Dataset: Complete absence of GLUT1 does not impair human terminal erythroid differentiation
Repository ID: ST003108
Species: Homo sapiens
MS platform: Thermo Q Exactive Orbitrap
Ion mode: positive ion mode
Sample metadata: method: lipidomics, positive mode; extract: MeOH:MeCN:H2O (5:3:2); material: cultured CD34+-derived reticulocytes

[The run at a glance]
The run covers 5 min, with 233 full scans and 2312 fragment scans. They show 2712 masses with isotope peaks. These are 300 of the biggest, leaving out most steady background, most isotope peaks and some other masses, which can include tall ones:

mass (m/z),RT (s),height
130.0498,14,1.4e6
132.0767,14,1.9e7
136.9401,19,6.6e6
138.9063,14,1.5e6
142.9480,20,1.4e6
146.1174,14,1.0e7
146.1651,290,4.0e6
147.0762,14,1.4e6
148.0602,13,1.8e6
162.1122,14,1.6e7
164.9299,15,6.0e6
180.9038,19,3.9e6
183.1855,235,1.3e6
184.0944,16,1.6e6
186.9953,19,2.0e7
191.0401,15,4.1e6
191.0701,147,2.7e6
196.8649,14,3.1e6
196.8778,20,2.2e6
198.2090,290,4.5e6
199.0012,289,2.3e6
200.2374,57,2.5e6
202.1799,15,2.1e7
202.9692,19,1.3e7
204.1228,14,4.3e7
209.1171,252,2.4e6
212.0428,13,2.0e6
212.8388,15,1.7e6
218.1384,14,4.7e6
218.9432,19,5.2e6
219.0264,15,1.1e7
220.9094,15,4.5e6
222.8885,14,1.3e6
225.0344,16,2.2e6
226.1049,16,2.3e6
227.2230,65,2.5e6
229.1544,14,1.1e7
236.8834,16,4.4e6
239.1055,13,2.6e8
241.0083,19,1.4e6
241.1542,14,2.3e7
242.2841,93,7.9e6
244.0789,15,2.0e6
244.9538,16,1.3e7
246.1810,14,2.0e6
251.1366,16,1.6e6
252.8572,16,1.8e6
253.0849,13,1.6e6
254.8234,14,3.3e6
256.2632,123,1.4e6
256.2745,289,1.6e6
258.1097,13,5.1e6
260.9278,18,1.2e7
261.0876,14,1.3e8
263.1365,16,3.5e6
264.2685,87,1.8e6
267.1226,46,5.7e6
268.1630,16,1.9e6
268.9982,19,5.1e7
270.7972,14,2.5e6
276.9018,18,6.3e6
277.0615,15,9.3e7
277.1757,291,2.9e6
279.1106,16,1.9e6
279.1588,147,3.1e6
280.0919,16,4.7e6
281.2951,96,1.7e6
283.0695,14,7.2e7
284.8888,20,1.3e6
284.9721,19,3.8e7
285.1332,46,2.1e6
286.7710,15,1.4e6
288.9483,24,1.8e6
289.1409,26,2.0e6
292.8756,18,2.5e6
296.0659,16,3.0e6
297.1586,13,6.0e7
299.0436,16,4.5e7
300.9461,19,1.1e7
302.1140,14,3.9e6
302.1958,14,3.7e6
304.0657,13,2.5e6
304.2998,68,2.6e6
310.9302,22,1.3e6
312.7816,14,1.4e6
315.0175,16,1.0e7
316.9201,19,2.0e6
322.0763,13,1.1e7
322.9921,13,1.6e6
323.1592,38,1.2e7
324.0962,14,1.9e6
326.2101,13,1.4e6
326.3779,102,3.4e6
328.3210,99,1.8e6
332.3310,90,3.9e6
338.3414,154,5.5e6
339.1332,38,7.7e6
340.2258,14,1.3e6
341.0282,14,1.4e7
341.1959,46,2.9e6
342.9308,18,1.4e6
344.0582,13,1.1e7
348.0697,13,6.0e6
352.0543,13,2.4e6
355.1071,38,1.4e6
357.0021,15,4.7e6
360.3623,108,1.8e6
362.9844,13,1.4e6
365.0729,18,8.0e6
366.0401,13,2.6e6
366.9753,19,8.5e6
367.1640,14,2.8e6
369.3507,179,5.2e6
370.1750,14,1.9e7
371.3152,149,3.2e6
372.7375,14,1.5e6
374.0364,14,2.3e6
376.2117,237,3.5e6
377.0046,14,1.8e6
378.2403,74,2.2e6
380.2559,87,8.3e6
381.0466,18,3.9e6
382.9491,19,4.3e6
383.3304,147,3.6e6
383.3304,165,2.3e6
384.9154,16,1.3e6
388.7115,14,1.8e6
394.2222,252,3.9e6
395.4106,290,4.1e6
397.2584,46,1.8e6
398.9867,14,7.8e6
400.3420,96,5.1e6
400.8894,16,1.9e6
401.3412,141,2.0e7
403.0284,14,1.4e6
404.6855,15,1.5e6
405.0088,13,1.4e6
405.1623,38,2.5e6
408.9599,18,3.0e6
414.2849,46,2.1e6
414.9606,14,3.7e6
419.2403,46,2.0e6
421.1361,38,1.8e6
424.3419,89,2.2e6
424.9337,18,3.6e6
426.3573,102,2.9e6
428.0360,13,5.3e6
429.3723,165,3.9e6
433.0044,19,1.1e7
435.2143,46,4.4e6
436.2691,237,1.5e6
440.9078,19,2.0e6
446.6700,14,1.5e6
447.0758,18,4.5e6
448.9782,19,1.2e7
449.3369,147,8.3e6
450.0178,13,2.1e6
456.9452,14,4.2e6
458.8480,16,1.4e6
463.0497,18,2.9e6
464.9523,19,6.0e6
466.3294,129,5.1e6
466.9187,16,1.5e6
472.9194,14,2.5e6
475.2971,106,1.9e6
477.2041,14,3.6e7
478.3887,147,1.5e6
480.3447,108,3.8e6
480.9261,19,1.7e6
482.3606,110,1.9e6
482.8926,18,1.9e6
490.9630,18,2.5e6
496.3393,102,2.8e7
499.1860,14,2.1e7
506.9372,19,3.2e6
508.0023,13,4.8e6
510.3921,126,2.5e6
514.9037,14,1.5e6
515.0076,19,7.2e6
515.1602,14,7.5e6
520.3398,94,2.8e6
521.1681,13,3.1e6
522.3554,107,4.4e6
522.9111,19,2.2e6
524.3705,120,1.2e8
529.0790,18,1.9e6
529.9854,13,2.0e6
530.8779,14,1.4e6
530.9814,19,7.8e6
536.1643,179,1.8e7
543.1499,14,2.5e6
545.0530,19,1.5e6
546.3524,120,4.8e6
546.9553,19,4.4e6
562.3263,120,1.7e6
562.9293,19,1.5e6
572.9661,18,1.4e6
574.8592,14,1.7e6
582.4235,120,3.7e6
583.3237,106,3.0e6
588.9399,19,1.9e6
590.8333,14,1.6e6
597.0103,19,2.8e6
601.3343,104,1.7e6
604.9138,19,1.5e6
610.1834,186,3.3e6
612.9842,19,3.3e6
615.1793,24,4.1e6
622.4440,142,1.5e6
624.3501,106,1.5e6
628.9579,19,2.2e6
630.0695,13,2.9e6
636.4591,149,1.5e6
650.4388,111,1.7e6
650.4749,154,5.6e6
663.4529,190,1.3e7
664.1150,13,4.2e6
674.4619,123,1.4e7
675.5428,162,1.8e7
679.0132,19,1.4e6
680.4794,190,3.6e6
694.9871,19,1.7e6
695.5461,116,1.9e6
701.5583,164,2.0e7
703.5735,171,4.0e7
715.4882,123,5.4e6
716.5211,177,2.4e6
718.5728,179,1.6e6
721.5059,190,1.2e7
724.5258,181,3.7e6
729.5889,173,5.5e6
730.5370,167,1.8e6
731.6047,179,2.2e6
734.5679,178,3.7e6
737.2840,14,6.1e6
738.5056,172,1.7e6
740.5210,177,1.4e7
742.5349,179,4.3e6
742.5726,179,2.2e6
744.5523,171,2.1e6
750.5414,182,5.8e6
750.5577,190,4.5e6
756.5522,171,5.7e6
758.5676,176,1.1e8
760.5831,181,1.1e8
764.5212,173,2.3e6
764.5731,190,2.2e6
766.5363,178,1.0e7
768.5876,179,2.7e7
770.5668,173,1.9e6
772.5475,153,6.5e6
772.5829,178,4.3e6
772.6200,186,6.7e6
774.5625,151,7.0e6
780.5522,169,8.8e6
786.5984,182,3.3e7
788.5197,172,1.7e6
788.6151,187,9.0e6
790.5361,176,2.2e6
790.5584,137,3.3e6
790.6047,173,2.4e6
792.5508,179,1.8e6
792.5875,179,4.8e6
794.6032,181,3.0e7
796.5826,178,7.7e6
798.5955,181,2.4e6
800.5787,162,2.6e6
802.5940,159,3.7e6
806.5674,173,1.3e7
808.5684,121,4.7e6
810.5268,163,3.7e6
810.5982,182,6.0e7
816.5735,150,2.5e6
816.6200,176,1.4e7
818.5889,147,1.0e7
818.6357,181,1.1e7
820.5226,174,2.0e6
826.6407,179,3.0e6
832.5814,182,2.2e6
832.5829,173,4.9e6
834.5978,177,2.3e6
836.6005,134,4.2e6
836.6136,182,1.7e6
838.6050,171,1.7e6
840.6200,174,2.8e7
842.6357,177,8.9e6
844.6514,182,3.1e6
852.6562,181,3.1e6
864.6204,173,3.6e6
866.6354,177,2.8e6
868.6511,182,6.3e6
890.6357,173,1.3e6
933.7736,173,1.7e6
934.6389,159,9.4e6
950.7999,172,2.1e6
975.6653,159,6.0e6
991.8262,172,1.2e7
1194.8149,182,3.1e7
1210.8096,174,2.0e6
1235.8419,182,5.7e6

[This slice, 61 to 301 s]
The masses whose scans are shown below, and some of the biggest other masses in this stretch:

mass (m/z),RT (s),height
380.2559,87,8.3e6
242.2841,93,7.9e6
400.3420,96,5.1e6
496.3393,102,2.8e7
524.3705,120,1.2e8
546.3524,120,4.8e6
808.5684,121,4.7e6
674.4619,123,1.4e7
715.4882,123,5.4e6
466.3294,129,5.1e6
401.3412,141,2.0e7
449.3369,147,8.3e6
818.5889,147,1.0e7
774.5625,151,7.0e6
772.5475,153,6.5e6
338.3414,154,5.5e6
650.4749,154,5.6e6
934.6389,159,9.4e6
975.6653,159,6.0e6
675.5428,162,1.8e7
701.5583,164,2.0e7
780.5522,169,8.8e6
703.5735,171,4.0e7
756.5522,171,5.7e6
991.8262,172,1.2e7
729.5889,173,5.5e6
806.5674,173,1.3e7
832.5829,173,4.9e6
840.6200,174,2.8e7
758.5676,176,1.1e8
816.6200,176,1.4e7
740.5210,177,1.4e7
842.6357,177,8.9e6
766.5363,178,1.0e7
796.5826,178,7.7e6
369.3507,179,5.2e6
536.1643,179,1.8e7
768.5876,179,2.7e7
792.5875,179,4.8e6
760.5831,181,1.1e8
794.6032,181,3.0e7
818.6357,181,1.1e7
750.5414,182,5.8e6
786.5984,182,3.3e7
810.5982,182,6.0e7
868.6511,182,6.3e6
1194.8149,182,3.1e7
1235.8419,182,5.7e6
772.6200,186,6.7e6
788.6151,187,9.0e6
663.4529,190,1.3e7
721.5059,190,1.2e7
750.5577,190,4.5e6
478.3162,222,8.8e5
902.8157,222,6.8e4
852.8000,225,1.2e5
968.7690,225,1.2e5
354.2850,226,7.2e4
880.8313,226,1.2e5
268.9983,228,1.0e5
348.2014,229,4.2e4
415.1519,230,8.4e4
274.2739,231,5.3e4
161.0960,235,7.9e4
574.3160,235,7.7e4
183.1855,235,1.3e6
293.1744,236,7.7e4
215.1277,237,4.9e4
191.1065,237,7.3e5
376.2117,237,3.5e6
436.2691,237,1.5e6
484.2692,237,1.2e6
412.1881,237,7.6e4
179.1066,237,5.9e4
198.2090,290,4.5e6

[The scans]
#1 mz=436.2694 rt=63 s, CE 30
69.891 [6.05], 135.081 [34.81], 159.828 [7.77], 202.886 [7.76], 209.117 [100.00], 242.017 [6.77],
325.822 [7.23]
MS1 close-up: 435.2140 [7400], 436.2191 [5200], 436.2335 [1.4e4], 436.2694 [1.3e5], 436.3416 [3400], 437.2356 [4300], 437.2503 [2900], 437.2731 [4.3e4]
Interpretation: Tentative composition C24H38NO6+. Confidence 0.74.
Annotated peaks: 135.081 = C9H11O+; 209.117 = C12H17O3+

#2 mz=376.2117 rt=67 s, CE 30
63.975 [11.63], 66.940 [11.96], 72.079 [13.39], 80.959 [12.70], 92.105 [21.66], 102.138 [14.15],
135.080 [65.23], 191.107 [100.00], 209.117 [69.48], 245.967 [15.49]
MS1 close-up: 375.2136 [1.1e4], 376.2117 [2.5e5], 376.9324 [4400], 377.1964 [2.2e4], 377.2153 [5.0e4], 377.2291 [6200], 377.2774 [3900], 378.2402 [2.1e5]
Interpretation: Ion formula C21H30NO5+; adduct and structure open. This ion alone may not settle the call. Confidence 0.98.
Annotated peaks: 135.080 = C9H11O+; 191.107 = C12H15O2+; 209.117 = C12H17O3+

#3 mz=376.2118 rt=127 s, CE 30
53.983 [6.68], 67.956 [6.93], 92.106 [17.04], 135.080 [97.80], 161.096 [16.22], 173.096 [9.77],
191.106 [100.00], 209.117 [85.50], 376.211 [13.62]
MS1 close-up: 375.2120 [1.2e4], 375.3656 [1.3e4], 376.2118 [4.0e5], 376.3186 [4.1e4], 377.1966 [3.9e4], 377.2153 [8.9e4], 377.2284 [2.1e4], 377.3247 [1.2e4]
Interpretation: [M+NH4]+, C21H26O5, CC(C)(c1ccc(OCC(O)CO)cc1)c1ccc(OCC2CO2)cc1, Bisphenol A (2,3-dihydroxypropyl) glycidyl ether [level 2].
Annotated peaks: 135.080 = C9H11O+; 161.096 = C11H13O+; 173.096 = C12H13O+; 191.106 = C12H15O2+ (*C(C)(C)c1ccc(OCC2CO2)cc1); 209.117 = C12H17O3+ (*C(C)(C)c1ccc(OCC(O)CO)cc1); 376.211 = precursor

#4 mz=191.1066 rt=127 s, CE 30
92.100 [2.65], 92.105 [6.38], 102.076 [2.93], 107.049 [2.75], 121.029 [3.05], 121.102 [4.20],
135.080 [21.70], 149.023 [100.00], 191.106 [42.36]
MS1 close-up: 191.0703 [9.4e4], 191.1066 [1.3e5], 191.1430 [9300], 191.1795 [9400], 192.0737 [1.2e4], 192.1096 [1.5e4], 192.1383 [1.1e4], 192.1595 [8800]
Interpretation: Comes out with scan 3, which has this ion among its fragments, so it may be a piece formed before the scan. Without that clue: Ion formula C12H15O2+; adduct and structure open. This ion alone may not settle the call. Some main peaks are unassigned, so the spectrum may be mixed.

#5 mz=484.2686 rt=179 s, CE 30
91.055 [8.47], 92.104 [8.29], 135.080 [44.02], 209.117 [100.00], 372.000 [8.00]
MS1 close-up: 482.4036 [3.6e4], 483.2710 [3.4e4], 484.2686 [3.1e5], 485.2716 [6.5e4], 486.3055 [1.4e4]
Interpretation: C28H38NO6+; most likely C28H34O6 as [M+NH4]+. No structure assigned. Confidence 0.98. Likely class: Benzene and substituted derivatives.
Annotated peaks: 91.055 = C7H7+; 135.080 = C9H11O+; 209.117 = C12H17O3+
Structure candidates for C28H34O6 [M+NH4]+, most likely first: CC(C)(c1ccc(OCC(O)CO)cc1)c1ccc(OCC(O)COCc2ccccc2)cc1 (in silico): 22%; something else: 78%

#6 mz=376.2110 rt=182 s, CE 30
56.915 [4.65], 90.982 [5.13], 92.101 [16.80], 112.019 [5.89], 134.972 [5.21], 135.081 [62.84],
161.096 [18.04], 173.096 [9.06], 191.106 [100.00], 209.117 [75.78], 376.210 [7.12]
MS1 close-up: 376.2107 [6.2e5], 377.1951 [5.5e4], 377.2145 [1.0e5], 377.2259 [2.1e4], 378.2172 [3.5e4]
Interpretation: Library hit: Bisphenol A (2,3-dihydroxypropyl) glycidyl ether; C21H26O5; [M+NH4]+; CC(C)(c1ccc(OCC(O)CO)cc1)c1ccc(OCC2CO2)cc1.
Annotated peaks: 135.081 = C9H11O+; 161.096 = C11H13O+; 173.096 = C12H13O+; 191.106 = C12H15O2+ (*C(C)(C)c1ccc(OCC2CO2)cc1); 209.117 = C12H17O3+ (*C(C)(C)c1ccc(OCC(O)CO)cc1); 376.210 = precursor

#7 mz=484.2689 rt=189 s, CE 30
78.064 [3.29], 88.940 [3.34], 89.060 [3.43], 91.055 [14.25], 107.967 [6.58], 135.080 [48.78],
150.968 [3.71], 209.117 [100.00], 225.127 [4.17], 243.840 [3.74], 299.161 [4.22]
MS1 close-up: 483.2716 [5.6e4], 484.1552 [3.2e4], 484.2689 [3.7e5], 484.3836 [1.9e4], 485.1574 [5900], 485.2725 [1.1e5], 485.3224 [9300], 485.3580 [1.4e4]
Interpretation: C28H38NO6+; most likely C28H34O6 as [M+NH4]+. No structure assigned. Confidence 0.99. Likely class: Benzene and substituted derivatives.
Annotated peaks: 91.055 = C7H7+; 135.080 = C9H11O+; 209.117 = C12H17O3+
Structure candidates for C28H34O6 [M+NH4]+, most likely first: CC(C)(c1ccc(OCC(O)CO)cc1)c1ccc(OCC(O)COCc2ccccc2)cc1 (in silico): 22%; something else: 78%

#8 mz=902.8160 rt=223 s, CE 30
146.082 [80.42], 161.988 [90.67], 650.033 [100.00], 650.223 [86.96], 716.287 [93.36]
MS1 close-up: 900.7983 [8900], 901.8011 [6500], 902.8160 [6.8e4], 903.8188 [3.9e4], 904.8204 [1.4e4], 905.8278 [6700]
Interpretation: Ion formula C57H108NO6+; adduct and structure open. Some main peaks are unassigned, so the spectrum may be mixed.

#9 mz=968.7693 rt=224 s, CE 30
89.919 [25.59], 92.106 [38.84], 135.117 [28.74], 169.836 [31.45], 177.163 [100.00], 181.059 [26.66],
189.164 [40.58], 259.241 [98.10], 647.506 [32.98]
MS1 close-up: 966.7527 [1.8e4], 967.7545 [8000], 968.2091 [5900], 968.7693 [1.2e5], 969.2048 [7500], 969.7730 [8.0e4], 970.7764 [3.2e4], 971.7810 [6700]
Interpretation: Tentative composition C63H102NO6+. A better scan would help confirm this. Confidence 0.87.
Annotated peaks: 135.117 = C10H15+; 177.163 = C13H21+; 189.164 = C14H21+; 647.506 = C43H67O4+

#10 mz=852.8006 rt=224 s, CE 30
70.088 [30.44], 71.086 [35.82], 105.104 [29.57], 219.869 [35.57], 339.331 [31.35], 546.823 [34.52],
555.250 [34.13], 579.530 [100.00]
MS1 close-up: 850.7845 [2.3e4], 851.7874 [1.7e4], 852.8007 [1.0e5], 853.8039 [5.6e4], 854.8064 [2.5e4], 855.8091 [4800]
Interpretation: Tentative composition C53H106NO6+. Some main peaks are unassigned, so the spectrum may be mixed.

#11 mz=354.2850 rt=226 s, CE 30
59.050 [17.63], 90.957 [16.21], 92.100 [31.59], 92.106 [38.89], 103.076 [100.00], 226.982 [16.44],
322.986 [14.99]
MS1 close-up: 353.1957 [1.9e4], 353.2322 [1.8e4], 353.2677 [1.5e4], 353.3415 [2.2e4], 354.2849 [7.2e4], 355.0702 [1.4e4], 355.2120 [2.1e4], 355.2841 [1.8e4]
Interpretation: Ion formula C17H40NO6+; adduct and structure open. A better scan would help confirm this. Some main peaks are unassigned, so the spectrum may be mixed.

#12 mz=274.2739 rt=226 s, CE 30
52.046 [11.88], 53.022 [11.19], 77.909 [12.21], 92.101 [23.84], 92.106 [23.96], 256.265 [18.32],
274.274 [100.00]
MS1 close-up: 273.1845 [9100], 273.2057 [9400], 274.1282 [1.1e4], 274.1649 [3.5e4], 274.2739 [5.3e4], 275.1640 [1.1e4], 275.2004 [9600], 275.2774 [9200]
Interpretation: Tentative composition C16H36NO2+. The spectrum may be mixed.

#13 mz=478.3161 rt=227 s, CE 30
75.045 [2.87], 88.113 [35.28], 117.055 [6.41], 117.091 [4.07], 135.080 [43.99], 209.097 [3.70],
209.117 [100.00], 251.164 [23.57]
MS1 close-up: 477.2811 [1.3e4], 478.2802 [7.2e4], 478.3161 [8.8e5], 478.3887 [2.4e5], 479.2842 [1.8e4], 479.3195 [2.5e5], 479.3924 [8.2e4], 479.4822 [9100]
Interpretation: Tentative composition C27H44NO6+. Confidence 0.81. Likely class: Benzene and substituted derivatives.
Annotated peaks: 117.055 = C5H9O3+; 117.091 = C6H13O2+; 135.080 = C9H11O+; 209.117 = C12H17O3+; 251.164 = C15H23O3+

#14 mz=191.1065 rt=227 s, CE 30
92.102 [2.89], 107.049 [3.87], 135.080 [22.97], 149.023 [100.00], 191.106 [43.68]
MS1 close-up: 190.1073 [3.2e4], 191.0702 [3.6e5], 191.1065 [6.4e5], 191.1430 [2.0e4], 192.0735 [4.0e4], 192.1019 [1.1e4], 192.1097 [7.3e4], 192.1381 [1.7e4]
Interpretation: This mass peaks at the same time as that of scan 3, which has this ion among its fragments, so it may be a piece broken off in the ion source. Without that clue: Ion formula C12H15O2+; adduct and structure open. This ion alone may not settle the call. Some main peaks are unassigned, so the spectrum may be mixed.

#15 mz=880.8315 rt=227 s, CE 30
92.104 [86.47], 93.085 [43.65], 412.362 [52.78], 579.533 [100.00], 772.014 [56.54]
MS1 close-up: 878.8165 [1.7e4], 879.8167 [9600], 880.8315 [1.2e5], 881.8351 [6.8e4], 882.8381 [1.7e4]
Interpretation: Tentative composition C55H110NO6+. Some main peaks are unassigned, so the spectrum may be mixed.

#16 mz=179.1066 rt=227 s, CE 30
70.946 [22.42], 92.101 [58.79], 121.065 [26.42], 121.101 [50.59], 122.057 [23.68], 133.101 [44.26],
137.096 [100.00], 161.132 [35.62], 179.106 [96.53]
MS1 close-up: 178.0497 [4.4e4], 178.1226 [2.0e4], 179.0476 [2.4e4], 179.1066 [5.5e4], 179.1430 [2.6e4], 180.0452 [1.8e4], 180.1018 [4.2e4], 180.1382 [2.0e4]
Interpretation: C11H15O2+; most likely C11H14O2 as [M+H]+. No structure assigned. A better scan would help confirm this. Confidence 0.81. The spectrum may be mixed.
Annotated peaks: 121.065 = C8H9O+ (C3H6O lost); 121.101 = C9H13+ (C2H2O2 lost); 133.101 = C10H13+ (CH2O2 lost); 137.096 = C9H13O+ (C2H2O lost); 179.106 = precursor
Structure candidates for C11H14O2 [M+H]+, most likely first: 2,6-dimethyl-6-(2-oxopropyl)cyclohexa-2,4-dien-1-one, CC(=O)CC1(C)C=CC=C(C)C1=O: 10%; pyrethrolone, C=CC=CCC1=C(C)C(O)CC1=O: 4%; 5-ethyl-2-methylidenebicyclo[3.2.1]octane-6,8-dione, C=C1CCC2(CC)C(=O)CC1C2=O: 4%; something else: 82%

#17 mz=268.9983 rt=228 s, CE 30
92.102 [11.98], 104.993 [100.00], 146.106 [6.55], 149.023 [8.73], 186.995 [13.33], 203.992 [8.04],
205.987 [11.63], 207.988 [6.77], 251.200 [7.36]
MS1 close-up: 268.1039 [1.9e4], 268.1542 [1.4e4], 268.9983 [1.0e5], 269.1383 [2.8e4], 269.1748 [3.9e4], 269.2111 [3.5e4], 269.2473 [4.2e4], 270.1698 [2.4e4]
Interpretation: Reads as salt cluster ion (C6H9O6Na4+). Confidence 0.97. The spectrum may be mixed.

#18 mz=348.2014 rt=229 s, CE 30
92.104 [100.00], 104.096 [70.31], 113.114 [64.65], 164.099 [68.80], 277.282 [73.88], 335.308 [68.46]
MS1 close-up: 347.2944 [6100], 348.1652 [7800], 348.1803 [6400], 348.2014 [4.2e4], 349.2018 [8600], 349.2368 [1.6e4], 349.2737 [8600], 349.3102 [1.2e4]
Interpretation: Tentative composition C16H30NO7+. A better scan would help confirm this. Some main peaks are unassigned, so the spectrum may be mixed.

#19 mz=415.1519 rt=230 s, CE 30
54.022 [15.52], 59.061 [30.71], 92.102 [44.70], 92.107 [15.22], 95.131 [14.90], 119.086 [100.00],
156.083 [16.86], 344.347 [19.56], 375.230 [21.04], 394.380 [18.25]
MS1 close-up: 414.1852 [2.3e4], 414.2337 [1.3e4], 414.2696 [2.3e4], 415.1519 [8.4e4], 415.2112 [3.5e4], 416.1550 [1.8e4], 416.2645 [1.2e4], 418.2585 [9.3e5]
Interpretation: Ion formula C21H28KO6+; adduct and structure open. This ion alone may not settle the call. Some main peaks are unassigned, so the spectrum may be mixed.

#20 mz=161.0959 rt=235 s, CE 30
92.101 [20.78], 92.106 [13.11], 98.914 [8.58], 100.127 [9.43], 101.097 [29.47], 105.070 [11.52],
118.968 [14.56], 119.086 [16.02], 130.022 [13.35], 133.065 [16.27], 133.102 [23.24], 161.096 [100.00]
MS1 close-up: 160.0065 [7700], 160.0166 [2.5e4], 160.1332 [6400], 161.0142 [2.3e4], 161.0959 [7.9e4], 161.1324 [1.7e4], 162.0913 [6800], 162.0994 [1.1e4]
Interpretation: Ion formula C11H13O+; adduct and structure open.

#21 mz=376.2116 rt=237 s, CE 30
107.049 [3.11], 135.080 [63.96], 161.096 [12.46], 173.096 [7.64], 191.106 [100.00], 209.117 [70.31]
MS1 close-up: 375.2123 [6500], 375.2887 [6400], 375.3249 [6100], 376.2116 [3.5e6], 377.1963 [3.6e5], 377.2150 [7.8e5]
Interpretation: [M+NH4]+ of C21H26O5, probably Bisphenol A (2,3-dihydroxypropyl) glycidyl ether, CC(C)(c1ccc(OCC(O)CO)cc1)c1ccc(OCC2CO2)cc1. Confidence 0.88. Likely class: Benzene and substituted derivatives.
Annotated peaks: 135.080 = C9H11O+; 161.096 = C11H13O+; 173.096 = C12H13O+; 191.106 = C12H15O2+ (*C(C)(C)c1ccc(OCC2CO2)cc1); 209.117 = C12H17O3+ (*C(C)(C)c1ccc(OCC(O)CO)cc1)
Structure candidates for C21H26O5 [M+NH4]+, most likely first: Bisphenol A (2,3-dihydroxypropyl) glycidyl ether, CC(C)(c1ccc(OCC(O)CO)cc1)c1ccc(OCC2CO2)cc1: 88%; something else: 12%

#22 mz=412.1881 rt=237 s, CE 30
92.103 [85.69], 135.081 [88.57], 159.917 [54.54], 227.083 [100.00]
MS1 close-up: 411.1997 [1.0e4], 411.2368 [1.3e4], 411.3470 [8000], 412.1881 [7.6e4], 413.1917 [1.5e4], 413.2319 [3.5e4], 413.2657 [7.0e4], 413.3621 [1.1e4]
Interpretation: Likely CC(C)(c1ccc(OCC(O)CO)cc1)c1ccc(OCC(O)CCl)cc1 or a close isomer (C21H27ClO5, [M+NH4]+). Confidence 0.84. Likely class: Benzene and substituted derivatives. A better scan would help confirm this.
Annotated peaks: 135.081 = C9H11O+; 227.083 = C12H16ClO2+
Structure candidates for C21H27ClO5 [M+NH4]+, most likely first: CC(C)(c1ccc(OCC(O)CO)cc1)c1ccc(OCC(O)CCl)cc1: 39%; CC(C)(c1ccc(OCC(O)CO)cc1)c1ccc(OCC(Cl)CO)cc1: 3%; something else: 58%

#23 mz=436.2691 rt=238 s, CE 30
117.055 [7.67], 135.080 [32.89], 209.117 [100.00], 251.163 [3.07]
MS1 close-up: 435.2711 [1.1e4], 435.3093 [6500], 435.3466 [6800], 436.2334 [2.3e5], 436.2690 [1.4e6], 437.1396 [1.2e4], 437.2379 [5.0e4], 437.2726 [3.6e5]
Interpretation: Ion formula C24H38NO6+; adduct and structure open. Confidence 1.00. Likely class: Benzene and substituted derivatives.
Annotated peaks: 117.055 = C5H9O3+; 135.080 = C9H11O+; 209.117 = C12H17O3+

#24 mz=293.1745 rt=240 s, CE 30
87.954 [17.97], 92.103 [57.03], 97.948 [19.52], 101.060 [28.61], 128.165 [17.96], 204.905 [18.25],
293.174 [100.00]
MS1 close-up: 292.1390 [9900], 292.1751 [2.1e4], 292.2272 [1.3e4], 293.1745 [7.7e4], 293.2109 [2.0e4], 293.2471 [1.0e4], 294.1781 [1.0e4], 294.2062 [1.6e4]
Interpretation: Tentative composition C17H25O4+. A better scan would help confirm this. Some main peaks are unassigned, so the spectrum may be mixed.

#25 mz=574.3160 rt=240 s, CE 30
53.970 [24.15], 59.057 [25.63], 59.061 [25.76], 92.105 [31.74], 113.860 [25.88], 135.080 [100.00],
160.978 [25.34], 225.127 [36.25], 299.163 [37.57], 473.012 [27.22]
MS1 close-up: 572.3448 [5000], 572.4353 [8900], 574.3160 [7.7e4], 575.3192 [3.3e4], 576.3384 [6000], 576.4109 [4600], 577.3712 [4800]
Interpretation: Ion formula C35H44NO6+; adduct and structure open. A better scan would help confirm this. Some main peaks are unassigned, so the spectrum may be mixed.

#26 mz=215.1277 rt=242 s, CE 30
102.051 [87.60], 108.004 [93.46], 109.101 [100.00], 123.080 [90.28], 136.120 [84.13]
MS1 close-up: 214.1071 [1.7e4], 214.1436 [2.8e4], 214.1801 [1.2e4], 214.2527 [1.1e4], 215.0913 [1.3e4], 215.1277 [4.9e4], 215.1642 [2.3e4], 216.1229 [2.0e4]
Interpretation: Tentative composition C11H19O4+. Some main peaks are unassigned, so the spectrum may be mixed. The spectrum may be mixed.

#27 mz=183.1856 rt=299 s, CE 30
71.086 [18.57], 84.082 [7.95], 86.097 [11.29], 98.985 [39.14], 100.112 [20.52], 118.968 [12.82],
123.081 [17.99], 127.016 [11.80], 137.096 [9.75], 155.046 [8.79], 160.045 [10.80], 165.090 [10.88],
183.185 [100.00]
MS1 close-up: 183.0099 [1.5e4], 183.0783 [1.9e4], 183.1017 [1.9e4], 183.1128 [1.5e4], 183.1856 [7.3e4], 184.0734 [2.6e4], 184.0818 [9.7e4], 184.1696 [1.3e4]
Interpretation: Tentative composition C11H23N2+. The call may need more than this one scan. The spectrum may be mixed.

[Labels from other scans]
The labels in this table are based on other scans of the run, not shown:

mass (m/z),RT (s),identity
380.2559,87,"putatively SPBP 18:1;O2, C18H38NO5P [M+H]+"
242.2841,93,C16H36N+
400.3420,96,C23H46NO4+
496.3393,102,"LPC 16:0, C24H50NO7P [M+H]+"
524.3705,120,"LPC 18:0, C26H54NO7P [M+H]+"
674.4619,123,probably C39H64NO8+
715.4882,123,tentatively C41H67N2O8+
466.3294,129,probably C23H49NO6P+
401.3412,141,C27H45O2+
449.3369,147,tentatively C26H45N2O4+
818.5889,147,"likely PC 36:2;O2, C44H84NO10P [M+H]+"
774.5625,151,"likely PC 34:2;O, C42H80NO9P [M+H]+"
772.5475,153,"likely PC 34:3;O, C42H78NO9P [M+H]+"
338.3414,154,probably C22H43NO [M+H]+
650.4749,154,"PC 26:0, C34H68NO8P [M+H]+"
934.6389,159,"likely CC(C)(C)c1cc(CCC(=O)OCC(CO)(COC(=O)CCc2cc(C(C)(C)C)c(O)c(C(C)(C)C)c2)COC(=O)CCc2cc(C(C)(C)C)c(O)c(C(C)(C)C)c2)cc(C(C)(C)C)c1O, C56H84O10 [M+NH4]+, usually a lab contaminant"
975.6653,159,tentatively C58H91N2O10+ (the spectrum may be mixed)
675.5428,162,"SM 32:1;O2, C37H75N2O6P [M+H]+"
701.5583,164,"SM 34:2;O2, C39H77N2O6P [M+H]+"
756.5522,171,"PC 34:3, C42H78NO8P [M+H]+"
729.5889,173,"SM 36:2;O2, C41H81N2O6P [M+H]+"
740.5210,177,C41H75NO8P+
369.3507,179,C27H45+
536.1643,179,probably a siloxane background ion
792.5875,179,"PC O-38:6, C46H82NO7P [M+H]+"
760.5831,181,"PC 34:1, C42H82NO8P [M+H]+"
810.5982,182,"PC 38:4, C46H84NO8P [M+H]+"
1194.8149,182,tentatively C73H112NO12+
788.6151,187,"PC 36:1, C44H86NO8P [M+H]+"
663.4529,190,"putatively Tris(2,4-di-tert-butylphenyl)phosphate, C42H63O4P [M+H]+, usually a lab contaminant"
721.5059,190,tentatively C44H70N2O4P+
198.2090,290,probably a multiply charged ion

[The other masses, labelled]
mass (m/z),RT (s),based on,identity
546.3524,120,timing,probably [M+Na]+ of the molecule that gives 524.3705 (LPC 18:0)
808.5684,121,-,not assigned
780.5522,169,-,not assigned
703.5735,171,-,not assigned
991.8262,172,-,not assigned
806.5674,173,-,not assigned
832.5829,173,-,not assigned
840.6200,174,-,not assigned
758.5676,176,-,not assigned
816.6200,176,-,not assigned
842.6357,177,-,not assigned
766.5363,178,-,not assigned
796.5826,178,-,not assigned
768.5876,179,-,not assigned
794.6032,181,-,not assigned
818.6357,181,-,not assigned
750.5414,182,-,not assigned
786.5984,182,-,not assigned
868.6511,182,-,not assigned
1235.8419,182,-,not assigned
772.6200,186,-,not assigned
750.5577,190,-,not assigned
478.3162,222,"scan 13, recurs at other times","tentatively C27H44NO6+ (perhaps background, or a peak's tail)"
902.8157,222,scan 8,probably C57H108NO6+ (the spectrum may be mixed)
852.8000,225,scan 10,tentatively C53H106NO6+ (the spectrum may be mixed)
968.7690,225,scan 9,tentatively C63H102NO6+
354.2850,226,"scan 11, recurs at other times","probably C17H40NO6+ (the spectrum may be mixed) (perhaps background, or a peak's tail)"
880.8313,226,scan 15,tentatively C55H110NO6+ (the spectrum may be mixed)
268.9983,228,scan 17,probably a salt cluster ion
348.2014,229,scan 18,tentatively C16H30NO7+ (the spectrum may be mixed)
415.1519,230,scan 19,probably C21H28KO6+ (the spectrum may be mixed)
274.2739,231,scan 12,tentatively C16H36NO2+ (the spectrum may be mixed)
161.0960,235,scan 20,probably C11H13O+
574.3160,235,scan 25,probably C35H44NO6+ (the spectrum may be mixed)
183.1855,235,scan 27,tentatively C11H23N2+ (the spectrum may be mixed)
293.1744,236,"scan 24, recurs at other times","tentatively C17H25O4+ (the spectrum may be mixed) (perhaps background, or a peak's tail)"
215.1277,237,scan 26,tentatively C11H19O4+ (the spectrum may be mixed)
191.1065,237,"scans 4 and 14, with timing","C12H15O2+, probably an in-source fragment of the molecule that gives 376.2117 (C21H26O5), usually a lab contaminant"
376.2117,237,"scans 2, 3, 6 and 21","putatively Bisphenol A (2,3-dihydroxypropyl) glycidyl ether, C21H26O5 [M+NH4]+, usually a lab contaminant"
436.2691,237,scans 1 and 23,tentatively C24H38NO6+
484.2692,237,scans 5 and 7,probably C28H34O6 [M+NH4]+
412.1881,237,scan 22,"likely CC(C)(c1ccc(OCC(O)CO)cc1)c1ccc(OCC(O)CCl)cc1 or an isomer, C21H27ClO5 [M+NH4]+"
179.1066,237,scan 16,probably C11H14O2 [M+H]+ (the spectrum may be mixed)

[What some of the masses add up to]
- At 120 s, 2 masses probably come from one molecule, LPC 18:0 (C26H54NO7P): 524.3705 [M+H]+ and 546.3524 [M+Na]+.
- At 237 s, 2 masses probably come from one molecule, putatively Bisphenol A (2,3-dihydroxypropyl) glycidyl ether (C21H26O5), usually a lab contaminant: 376.2117 [M+NH4]+ and 191.1065 fragment.